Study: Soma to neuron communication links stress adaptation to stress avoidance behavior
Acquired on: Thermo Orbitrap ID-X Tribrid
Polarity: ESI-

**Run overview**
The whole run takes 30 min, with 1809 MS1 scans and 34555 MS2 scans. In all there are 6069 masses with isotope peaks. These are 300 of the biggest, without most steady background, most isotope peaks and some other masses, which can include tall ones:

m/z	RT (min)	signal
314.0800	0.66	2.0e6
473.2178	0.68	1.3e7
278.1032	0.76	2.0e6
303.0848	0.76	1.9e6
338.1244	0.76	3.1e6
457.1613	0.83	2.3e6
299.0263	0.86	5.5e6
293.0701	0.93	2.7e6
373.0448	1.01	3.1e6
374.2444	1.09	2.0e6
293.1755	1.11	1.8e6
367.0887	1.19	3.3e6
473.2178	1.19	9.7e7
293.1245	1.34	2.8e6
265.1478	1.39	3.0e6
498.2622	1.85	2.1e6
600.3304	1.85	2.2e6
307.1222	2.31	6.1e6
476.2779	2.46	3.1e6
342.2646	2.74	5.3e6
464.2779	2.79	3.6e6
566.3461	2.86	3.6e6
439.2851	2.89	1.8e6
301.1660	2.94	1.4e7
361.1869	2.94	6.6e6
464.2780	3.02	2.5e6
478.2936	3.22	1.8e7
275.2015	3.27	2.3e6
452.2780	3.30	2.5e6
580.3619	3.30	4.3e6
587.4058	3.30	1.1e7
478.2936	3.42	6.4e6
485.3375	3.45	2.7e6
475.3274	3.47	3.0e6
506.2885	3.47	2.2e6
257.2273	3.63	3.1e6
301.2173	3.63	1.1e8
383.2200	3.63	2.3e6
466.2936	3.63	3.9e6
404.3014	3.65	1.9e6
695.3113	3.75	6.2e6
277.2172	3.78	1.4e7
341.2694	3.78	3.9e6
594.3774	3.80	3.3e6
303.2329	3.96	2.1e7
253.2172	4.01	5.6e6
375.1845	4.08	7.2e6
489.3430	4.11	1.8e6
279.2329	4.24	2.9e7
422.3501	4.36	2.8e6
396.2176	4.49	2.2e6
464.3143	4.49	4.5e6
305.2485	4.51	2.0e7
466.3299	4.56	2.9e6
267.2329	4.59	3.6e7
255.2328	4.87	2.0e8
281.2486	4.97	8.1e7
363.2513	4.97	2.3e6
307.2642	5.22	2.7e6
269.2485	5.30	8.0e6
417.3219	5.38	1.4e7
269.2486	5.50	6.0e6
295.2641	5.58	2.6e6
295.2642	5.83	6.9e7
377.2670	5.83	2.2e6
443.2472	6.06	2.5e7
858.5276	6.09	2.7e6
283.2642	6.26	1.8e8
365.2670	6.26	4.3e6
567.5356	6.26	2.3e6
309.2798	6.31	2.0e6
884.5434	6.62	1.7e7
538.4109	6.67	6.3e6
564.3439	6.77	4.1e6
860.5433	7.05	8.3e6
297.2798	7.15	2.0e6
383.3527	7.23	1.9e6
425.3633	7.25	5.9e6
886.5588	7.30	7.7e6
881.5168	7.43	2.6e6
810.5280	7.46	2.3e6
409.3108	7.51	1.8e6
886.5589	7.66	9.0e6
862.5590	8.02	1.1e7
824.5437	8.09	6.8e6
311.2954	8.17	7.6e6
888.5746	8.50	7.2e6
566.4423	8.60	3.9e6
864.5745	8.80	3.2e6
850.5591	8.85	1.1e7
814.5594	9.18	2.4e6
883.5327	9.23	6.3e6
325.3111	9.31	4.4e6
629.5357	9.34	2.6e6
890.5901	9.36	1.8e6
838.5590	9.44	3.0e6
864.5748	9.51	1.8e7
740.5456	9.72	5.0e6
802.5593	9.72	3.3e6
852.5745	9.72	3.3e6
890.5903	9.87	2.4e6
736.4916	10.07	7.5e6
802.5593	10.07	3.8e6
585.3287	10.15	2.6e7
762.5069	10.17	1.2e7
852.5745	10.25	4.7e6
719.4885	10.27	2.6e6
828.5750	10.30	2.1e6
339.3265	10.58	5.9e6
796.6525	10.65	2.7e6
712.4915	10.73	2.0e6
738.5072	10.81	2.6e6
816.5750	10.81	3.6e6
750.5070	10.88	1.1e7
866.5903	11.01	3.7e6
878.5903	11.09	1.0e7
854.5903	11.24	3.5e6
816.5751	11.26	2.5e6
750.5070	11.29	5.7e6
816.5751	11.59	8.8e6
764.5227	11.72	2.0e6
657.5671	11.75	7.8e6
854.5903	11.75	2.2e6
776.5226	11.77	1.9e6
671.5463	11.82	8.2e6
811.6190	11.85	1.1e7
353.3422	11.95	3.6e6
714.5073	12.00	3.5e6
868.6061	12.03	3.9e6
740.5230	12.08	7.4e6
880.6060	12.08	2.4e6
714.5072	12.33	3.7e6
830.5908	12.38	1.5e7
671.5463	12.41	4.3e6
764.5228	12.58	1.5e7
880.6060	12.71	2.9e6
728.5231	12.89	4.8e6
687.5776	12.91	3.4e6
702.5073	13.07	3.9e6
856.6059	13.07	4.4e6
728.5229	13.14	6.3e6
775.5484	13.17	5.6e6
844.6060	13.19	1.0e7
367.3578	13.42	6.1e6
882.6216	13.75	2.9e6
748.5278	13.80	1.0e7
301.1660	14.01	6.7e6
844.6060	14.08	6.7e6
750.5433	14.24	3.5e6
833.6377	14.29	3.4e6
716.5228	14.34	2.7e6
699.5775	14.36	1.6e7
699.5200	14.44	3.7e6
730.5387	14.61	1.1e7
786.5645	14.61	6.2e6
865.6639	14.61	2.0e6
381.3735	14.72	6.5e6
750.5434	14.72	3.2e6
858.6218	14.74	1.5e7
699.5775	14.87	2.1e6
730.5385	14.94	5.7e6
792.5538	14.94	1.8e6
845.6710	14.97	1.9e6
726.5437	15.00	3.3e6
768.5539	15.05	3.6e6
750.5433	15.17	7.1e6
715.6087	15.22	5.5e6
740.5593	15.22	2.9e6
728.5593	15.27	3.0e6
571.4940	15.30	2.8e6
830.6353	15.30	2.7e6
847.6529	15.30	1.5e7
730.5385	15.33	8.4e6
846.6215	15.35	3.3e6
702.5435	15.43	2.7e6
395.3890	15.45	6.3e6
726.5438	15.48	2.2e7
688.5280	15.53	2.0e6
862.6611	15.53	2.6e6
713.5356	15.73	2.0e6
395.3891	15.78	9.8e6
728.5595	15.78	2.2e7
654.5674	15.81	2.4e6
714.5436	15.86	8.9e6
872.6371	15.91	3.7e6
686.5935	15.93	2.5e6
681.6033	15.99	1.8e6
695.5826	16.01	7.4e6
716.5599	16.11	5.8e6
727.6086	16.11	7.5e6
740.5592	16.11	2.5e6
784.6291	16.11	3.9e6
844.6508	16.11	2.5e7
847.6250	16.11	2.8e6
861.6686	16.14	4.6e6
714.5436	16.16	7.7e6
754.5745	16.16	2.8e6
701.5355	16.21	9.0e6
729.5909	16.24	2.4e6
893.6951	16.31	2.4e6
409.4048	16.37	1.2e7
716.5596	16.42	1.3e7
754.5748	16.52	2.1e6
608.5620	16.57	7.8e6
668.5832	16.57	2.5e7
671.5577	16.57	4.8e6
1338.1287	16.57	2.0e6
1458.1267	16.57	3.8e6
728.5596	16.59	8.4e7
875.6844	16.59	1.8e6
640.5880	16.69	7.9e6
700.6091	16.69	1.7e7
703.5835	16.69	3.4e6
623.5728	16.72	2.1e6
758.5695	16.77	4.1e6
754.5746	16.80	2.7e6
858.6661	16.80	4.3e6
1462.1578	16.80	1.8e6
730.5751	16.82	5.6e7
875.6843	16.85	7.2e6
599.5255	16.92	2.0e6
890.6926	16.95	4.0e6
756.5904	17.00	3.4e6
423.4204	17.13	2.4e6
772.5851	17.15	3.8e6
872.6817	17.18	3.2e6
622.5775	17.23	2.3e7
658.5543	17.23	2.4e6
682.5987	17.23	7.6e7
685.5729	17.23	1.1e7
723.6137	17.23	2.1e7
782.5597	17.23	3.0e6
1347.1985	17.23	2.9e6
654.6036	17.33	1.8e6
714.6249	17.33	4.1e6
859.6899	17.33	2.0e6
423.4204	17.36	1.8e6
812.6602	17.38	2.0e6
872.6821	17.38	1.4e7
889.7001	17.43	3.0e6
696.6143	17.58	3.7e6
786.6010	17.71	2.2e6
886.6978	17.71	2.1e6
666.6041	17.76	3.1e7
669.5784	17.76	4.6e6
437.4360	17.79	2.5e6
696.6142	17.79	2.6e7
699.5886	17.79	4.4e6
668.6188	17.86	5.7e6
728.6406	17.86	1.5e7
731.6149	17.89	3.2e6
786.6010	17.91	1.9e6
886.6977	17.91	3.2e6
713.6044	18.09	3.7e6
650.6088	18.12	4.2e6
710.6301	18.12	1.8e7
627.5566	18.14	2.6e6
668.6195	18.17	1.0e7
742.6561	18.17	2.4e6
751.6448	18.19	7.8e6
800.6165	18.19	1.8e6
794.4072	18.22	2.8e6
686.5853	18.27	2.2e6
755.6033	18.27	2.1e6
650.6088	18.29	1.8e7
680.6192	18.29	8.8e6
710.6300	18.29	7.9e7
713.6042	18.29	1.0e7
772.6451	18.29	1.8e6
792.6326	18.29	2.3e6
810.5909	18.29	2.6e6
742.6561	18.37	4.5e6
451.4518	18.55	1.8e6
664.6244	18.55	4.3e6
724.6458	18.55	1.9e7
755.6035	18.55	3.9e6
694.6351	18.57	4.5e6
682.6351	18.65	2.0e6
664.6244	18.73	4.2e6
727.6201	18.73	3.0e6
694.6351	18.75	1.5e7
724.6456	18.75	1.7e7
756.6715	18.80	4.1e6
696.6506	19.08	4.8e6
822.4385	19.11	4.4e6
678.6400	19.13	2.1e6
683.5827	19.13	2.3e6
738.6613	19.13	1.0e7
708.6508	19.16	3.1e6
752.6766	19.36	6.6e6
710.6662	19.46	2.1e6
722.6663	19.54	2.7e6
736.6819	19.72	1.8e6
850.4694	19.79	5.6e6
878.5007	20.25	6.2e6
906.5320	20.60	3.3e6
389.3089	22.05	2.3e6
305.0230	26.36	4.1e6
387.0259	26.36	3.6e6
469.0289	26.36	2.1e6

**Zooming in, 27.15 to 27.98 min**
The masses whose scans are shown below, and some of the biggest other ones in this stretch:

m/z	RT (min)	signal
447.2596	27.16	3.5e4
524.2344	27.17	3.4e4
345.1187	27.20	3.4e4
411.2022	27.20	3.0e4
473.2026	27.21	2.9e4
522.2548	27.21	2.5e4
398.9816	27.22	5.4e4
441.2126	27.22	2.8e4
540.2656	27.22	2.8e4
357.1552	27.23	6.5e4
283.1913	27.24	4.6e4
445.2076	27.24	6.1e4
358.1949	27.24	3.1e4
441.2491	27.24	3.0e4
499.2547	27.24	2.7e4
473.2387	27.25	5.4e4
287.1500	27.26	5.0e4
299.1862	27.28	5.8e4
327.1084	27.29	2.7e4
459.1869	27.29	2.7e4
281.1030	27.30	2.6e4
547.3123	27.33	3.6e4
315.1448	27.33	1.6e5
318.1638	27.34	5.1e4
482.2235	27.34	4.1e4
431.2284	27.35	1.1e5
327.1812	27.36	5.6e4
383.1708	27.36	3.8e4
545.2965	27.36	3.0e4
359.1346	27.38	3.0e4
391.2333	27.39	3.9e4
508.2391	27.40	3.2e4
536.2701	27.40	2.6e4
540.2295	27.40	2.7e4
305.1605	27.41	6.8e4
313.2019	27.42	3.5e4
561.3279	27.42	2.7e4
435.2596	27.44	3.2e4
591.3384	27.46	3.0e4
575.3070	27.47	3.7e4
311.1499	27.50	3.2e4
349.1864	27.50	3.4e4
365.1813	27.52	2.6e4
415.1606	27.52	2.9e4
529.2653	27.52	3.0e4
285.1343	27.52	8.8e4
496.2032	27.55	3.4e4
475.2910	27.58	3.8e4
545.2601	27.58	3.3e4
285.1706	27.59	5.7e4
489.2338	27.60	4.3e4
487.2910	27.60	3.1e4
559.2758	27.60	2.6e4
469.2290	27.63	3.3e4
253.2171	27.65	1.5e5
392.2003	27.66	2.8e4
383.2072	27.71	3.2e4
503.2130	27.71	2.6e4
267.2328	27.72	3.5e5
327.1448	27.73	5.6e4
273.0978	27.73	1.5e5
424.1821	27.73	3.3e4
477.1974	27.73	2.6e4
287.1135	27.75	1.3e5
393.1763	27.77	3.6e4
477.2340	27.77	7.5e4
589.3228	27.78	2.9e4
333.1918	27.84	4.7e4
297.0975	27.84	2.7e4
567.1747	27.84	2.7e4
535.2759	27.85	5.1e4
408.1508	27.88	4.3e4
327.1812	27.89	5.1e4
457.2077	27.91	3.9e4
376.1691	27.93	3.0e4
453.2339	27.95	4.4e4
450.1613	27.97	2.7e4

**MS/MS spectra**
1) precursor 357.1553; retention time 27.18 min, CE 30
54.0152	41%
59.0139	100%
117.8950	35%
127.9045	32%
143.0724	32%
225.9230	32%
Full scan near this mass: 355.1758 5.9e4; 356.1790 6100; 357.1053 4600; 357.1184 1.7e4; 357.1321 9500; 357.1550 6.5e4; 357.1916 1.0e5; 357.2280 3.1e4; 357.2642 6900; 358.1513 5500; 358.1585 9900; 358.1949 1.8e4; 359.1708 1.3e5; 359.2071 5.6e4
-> Tentative composition C17H25O8-. A better scan would help confirm this. The spectrum may be mixed.

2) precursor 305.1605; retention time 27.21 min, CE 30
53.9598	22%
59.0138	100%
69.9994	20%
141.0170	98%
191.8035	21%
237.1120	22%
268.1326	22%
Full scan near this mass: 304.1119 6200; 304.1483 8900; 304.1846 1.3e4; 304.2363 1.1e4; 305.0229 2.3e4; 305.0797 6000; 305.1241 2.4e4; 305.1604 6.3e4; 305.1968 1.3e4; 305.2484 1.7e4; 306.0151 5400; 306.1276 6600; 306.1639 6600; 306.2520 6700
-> Tentative composition C14H25O7-. A better scan would help confirm this. The spectrum may be mixed.

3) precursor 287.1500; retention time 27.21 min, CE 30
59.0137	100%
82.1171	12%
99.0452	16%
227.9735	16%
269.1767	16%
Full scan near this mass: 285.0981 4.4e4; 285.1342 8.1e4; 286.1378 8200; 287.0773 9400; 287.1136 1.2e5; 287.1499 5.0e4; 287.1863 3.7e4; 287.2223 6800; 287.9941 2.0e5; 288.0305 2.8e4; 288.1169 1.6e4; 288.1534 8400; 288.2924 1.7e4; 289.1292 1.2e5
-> Tentative composition C14H23O6-. Confidence 0.81. The spectrum may be mixed.
Annotated peaks:
- 59.0137: C2H3O2-
- 99.0452: C5H7O2- loss of C9H16O4

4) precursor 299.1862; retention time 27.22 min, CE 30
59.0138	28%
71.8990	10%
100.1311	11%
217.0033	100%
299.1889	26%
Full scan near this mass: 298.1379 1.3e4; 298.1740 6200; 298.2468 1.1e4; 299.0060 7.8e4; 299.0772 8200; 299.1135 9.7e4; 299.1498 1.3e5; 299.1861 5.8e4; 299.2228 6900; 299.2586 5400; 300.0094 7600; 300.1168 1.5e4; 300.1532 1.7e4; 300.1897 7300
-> Tentative composition C16H27O5-. Another ion of the same compound would help confirm this. Much of the strong signal is not assigned to this ion. The spectrum may be mixed.

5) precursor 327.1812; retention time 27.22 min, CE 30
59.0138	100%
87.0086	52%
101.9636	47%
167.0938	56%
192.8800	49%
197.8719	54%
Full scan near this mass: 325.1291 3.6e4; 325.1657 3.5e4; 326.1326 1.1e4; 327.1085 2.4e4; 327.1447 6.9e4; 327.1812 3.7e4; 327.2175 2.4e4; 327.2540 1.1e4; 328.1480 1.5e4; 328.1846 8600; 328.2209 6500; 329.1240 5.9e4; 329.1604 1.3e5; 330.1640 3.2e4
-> Tentative composition C17H27O6-. A better scan would help confirm this. The spectrum may be mixed.

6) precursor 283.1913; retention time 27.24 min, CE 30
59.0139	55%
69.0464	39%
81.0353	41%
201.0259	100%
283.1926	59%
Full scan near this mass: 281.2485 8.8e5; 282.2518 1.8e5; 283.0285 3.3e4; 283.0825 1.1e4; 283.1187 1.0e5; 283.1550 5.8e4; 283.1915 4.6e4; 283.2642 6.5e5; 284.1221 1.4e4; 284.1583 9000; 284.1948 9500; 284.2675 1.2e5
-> Tentative composition C16H27O4-. The spectrum may be mixed.

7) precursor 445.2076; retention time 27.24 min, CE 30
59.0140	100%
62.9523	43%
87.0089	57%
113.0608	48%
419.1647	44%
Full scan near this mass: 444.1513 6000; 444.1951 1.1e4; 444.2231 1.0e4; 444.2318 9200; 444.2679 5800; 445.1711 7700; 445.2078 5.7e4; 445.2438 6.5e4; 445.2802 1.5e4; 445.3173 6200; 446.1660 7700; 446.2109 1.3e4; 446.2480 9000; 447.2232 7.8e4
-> Composition C21H33O10-; not identified further. A better scan would help confirm this. Confidence 0.92. The spectrum may be mixed.
Annotated peaks:
- 59.0140: C2H3O2-
- 87.0089: C3H3O3-
- 113.0608: C6H9O2-

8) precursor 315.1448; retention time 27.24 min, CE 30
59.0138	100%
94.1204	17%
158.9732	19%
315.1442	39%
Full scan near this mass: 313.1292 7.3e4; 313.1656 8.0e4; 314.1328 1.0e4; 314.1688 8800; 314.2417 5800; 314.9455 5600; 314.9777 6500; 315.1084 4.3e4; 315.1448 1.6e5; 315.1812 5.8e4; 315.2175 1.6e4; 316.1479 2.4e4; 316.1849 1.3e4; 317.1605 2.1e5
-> Composition C15H23O7-; not identified further. A better scan would help confirm this. Confidence 0.93.
Annotated peaks:
- 59.0138: C2H3O2-
- 315.1442: precursor

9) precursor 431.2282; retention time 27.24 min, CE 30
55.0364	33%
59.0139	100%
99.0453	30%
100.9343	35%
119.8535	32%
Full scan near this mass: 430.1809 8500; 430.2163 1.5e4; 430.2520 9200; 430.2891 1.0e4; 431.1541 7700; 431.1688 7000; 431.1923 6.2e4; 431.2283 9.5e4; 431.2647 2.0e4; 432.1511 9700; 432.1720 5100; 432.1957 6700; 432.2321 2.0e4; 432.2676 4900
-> Tentative composition C21H35O9-. A better scan would help confirm this. Confidence 0.88. The spectrum may be mixed.
Annotated peaks:
- 59.0139: C2H3O2-
- 99.0453: C5H7O2-

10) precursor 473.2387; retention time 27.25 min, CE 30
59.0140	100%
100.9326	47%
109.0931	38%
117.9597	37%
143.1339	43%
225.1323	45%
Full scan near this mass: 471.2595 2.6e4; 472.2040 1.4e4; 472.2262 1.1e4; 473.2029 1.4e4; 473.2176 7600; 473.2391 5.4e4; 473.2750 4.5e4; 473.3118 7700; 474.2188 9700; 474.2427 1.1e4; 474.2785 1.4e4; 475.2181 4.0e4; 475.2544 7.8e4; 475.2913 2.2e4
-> Tentative composition C23H37O10-. A better scan would help confirm this. The spectrum may be mixed.

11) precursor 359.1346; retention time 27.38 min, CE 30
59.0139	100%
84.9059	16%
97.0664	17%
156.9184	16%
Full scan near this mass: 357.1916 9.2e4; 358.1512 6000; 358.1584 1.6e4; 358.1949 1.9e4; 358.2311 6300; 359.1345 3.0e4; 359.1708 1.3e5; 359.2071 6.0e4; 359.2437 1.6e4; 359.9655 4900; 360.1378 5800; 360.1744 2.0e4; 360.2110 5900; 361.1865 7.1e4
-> Tentative composition C16H23O9-. Confidence 0.64. The spectrum may be mixed.
Annotated peaks:
- 59.0139: C2H3O2-
- 97.0664: C6H9O-

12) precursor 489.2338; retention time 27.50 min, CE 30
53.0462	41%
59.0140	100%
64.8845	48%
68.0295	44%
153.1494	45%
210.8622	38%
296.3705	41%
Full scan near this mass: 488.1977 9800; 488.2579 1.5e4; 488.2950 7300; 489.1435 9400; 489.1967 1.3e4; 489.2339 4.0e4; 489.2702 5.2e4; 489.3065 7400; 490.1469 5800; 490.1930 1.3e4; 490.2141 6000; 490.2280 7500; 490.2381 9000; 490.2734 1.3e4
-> Tentative composition C23H37O11-. Another ion of the same compound would help confirm this. Much of the strong signal is not assigned to this ion. The spectrum may be mixed.

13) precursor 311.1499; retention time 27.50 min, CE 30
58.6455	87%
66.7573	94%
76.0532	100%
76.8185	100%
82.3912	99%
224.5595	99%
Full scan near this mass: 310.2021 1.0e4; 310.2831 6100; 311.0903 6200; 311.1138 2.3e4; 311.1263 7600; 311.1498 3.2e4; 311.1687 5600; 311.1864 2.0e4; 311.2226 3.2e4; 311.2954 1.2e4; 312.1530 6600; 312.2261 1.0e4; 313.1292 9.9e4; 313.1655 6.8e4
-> Tentative composition C16H23O6-. Another ion of the same compound would help confirm this. Much of the strong signal is not assigned to this ion. The spectrum may be mixed.

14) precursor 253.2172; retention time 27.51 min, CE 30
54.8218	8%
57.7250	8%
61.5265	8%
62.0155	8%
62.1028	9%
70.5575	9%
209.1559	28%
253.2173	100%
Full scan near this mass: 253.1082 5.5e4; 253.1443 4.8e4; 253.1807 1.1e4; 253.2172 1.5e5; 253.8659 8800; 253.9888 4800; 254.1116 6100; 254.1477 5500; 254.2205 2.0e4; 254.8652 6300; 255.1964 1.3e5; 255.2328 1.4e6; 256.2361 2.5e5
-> Composition C16H29O2-; not identified further. A better scan would help confirm this.

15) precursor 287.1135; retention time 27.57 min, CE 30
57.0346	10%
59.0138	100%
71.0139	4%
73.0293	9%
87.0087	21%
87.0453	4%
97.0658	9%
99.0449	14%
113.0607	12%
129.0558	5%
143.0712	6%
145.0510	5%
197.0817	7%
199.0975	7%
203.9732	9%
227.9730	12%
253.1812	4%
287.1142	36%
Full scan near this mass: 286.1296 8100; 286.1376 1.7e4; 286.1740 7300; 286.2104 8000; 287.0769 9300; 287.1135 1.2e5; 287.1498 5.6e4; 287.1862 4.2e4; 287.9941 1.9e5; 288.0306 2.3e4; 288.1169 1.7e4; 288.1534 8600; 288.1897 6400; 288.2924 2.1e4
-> Tentative composition C13H19O7-. Confidence 0.88.
Annotated peaks:
- 57.0346: C3H5O-
- 59.0138: C2H3O2-
- 71.0139: C3H3O2-
- 73.0293: C3H5O2-
- 87.0087: C3H3O3-
- 97.0658: C6H9O- loss of C7H10O6
- 99.0449: C5H7O2- loss of C8H12O5
- 113.0607: C6H9O2- loss of C7H10O5
- 129.0558: C6H9O3- loss of C7H10O4
- 143.0712: C7H11O3- loss of C6H8O4
- 145.0510: C6H9O4- loss of C7H10O3
- 197.0817: C10H13O4- loss of C3H6O3
- 199.0975: C10H15O4- loss of C3H4O3
- 287.1142: precursor

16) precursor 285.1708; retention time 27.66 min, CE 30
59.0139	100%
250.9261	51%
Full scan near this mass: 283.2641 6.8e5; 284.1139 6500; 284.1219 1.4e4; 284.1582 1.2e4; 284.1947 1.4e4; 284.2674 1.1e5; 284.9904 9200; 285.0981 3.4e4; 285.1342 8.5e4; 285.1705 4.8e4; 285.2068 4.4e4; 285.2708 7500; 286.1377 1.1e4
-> Tentative composition C15H25O5-. A better scan would help confirm this. Confidence 0.89. The spectrum may be mixed.
Structure candidates for C15H26O5 [M-H]-, most likely first:
- 3,7-dihydroxy-4,4,6,8-tetramethyl-5-oxoundec-9-enoic acid, CC=CC(C)C(O)C(C)C(=O)C(C)(C)C(O)CC(=O)O, p=0.07
- 3,7-dihydroxy-4,4,6,8-tetramethyl-5-oxoundec-10-enoic acid, C=CCC(C)C(O)C(C)C(=O)C(C)(C)C(O)CC(=O)O, p=0.03
- something else, p=0.90
Annotated peaks:
- 59.0139: C2H3O2-

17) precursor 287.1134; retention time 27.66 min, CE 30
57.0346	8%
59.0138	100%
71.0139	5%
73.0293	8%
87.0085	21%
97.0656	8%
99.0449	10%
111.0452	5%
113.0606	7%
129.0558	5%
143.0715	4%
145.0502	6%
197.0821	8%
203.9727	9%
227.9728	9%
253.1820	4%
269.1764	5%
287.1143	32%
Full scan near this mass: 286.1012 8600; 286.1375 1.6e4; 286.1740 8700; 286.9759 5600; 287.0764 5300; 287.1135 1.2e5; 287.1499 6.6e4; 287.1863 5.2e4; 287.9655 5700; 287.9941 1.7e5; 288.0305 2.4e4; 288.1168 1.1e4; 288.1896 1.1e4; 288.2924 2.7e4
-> Tentative composition C13H19O7-. Confidence 0.88. The spectrum may be mixed.
Annotated peaks:
- 57.0346: C3H5O-
- 59.0138: C2H3O2-
- 71.0139: C3H3O2-
- 73.0293: C3H5O2-
- 87.0085: C3H3O3-
- 97.0656: C6H9O- loss of C7H10O6
- 99.0449: C5H7O2- loss of C8H12O5
- 111.0452: C6H7O2- loss of C7H12O5
- 113.0606: C6H9O2- loss of C7H10O5
- 129.0558: C6H9O3- loss of C7H10O4
- 143.0715: C7H11O3- loss of C6H8O4
- 145.0502: C6H9O4- loss of C7H10O3
- 197.0821: C10H13O4- loss of C3H6O3
- 287.1143: precursor

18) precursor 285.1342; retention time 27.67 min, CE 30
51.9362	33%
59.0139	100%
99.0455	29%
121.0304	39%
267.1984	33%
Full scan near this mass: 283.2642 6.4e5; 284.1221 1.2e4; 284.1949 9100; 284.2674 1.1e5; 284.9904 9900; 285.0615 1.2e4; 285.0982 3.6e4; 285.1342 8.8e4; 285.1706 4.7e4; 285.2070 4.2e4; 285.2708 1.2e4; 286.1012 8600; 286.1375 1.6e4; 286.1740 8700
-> Tentative composition C14H21O6-. Confidence 0.71. The spectrum may be mixed.
Annotated peaks:
- 59.0139: C2H3O2-
- 99.0455: C5H7O2- loss of C9H14O4
- 121.0304: C7H5O2- loss of C7H16O4

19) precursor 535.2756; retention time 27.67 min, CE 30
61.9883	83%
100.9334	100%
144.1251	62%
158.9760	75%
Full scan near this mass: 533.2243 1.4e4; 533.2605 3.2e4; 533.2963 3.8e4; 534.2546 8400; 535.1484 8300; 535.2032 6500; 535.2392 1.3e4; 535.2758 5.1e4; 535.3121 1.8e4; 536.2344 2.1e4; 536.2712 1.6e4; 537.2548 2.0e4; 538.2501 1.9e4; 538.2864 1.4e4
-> Tentative composition C25H43O12-. Another ion of the same compound would help confirm this. Much of the strong signal is not assigned to this ion.

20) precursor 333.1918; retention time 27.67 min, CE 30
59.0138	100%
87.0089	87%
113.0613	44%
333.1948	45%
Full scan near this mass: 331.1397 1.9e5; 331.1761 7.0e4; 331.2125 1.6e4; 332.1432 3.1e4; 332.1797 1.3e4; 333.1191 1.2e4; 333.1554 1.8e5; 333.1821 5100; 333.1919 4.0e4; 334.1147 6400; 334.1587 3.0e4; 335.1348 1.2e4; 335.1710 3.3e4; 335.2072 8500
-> Tentative composition C16H29O7-. Confidence 0.69. The spectrum may be mixed.
Annotated peaks:
- 59.0138: C2H3O2-
- 87.0089: C3H3O3-
- 113.0613: C6H9O2-
- 333.1948: precursor

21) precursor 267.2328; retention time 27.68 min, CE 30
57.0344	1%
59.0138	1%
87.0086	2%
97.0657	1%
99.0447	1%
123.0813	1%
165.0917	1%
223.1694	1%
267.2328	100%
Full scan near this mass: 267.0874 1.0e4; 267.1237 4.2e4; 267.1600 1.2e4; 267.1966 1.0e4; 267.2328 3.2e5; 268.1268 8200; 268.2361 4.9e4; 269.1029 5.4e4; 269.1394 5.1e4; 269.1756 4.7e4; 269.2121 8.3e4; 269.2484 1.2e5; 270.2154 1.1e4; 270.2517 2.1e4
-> Likely formula C17H32O2 ([M-H]-, ion C17H31O2-). Confidence 0.84.
Annotated peaks:
- 57.0344: C3H5O-
- 59.0138: C2H3O2-
- 97.0657: C6H9O- loss of C11H22O
- 99.0447: C5H7O2- loss of C12H24
- 123.0813: C8H11O- loss of C9H20O
- 223.1694: C14H23O2- loss of C3H8
- 267.2328: precursor

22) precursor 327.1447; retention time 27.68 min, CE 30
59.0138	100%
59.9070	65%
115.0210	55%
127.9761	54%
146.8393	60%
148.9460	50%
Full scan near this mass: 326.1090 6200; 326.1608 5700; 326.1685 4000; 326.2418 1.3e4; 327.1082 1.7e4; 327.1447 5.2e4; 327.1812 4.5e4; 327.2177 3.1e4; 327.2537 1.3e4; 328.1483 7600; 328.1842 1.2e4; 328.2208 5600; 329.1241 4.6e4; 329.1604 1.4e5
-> Tentative composition C16H23O7-. A better scan would help confirm this. Much of the strong signal is not assigned to this ion. The spectrum may be mixed.

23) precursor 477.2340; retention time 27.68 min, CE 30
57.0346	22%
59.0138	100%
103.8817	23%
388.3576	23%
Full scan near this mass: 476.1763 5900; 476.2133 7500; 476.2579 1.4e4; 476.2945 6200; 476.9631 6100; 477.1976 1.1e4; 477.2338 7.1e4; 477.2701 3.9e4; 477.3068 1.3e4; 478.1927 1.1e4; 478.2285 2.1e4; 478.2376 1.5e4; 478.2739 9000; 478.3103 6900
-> Composition C22H37O11-; not identified further. A better scan would help confirm this. Confidence 0.90.
Annotated peaks:
- 57.0346: C3H5O-
- 59.0138: C2H3O2-

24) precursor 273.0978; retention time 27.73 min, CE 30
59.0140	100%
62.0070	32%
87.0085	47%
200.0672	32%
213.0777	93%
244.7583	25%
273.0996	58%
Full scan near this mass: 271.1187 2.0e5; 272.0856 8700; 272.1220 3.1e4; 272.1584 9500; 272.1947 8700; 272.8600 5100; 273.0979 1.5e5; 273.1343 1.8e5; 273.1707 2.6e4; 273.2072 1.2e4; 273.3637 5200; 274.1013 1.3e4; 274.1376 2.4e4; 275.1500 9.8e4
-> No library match. Formula: undetermined. Precursor loses C2H4O2 to 213.0777. The spectrum may be mixed.

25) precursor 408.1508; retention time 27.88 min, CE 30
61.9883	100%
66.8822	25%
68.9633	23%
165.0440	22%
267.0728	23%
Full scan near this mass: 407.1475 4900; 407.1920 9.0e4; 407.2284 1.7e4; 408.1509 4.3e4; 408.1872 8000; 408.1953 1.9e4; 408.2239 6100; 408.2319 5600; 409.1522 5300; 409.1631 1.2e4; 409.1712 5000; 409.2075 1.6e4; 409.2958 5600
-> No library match. Formula candidates: C16H26NO11- 0.69.

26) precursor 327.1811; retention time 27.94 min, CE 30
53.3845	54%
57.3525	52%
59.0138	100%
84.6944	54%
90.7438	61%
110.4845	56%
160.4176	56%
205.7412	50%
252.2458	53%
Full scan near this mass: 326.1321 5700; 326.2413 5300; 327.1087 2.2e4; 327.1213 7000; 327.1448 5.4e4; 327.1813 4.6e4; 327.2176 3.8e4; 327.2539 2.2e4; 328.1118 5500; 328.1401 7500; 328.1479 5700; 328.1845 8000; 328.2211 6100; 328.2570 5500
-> Tentative composition C17H27O6-. A better scan would help confirm this. Much of the strong signal is not assigned to this ion. The spectrum may be mixed.

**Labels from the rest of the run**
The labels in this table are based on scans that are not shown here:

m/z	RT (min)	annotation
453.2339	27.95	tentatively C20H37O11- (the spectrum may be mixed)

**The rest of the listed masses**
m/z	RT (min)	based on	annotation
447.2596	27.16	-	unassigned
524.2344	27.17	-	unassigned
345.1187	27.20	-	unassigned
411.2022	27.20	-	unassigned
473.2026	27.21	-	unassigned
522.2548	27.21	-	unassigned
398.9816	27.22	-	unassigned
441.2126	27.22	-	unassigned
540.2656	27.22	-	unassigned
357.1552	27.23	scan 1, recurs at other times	tentatively C17H25O8- (the spectrum may be mixed) (perhaps background, or a peak's tail)
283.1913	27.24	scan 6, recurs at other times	tentatively C16H27O4- (the spectrum may be mixed) (perhaps background, or a peak's tail)
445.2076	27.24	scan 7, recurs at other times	probably C21H33O10- (the spectrum may be mixed) (perhaps background, or a peak's tail)
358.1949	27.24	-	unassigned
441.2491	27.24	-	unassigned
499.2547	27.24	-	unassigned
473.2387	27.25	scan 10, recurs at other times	tentatively C23H37O10- (the spectrum may be mixed) (perhaps background, or a peak's tail)
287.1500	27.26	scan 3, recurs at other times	tentatively C14H23O6- (the spectrum may be mixed) (perhaps background, or a peak's tail)
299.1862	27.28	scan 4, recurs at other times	tentatively C16H27O5- (the spectrum may be mixed) (perhaps background, or a peak's tail)
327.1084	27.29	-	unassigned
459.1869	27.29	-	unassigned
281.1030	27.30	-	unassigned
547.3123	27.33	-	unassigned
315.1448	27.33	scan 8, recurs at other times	probably C15H23O7- (perhaps background, or a peak's tail)
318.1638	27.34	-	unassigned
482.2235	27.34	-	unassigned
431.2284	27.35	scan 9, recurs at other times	tentatively C21H35O9- (the spectrum may be mixed) (perhaps background, or a peak's tail)
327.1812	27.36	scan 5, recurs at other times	tentatively C17H27O6- (the spectrum may be mixed) (perhaps background, or a peak's tail)
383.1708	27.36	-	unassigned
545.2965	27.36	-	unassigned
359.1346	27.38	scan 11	tentatively C16H23O9- (the spectrum may be mixed)
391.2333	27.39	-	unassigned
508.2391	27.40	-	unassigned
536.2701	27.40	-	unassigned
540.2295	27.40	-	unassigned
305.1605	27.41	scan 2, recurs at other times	tentatively C14H25O7- (the spectrum may be mixed) (perhaps background, or a peak's tail)
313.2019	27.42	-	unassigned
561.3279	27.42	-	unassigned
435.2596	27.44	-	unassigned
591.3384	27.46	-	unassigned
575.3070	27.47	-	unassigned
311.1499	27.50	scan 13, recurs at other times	tentatively C16H23O6- (the spectrum may be mixed) (perhaps background, or a peak's tail)
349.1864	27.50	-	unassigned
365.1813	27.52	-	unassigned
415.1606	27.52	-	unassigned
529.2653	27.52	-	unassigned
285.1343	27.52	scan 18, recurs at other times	tentatively C14H21O6- (the spectrum may be mixed) (perhaps background, or a peak's tail)
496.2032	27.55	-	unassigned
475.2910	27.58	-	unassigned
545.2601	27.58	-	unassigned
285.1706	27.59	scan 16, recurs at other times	tentatively C15H25O5- (the spectrum may be mixed) (perhaps background, or a peak's tail)
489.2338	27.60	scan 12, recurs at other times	tentatively C23H37O11- (the spectrum may be mixed) (perhaps background, or a peak's tail)
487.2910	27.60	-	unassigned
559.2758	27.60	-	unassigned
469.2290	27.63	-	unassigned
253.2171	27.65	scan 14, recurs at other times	probably C16H29O2- (perhaps background, or a peak's tail)
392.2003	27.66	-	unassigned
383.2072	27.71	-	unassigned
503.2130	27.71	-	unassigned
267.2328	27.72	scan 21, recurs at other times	probably C17H32O2 [M-H]- (perhaps background, or a peak's tail)
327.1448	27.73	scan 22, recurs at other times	tentatively C16H23O7- (the spectrum may be mixed) (perhaps background, or a peak's tail)
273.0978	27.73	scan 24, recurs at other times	unassigned (perhaps background, or a peak's tail)
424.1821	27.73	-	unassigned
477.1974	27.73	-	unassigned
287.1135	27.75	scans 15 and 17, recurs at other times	tentatively C13H19O7- (perhaps background, or a peak's tail)
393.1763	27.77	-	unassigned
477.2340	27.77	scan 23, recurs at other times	probably C22H37O11- (perhaps background, or a peak's tail)
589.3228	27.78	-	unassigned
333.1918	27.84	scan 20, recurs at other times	tentatively C16H29O7- (the spectrum may be mixed) (perhaps background, or a peak's tail)
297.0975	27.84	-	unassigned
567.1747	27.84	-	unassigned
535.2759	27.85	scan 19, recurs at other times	tentatively C25H43O12- (the spectrum may be mixed) (perhaps background, or a peak's tail)
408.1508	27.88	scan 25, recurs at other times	unassigned (perhaps background, or a peak's tail)
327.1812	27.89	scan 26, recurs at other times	tentatively C17H27O6- (the spectrum may be mixed) (perhaps background, or a peak's tail)
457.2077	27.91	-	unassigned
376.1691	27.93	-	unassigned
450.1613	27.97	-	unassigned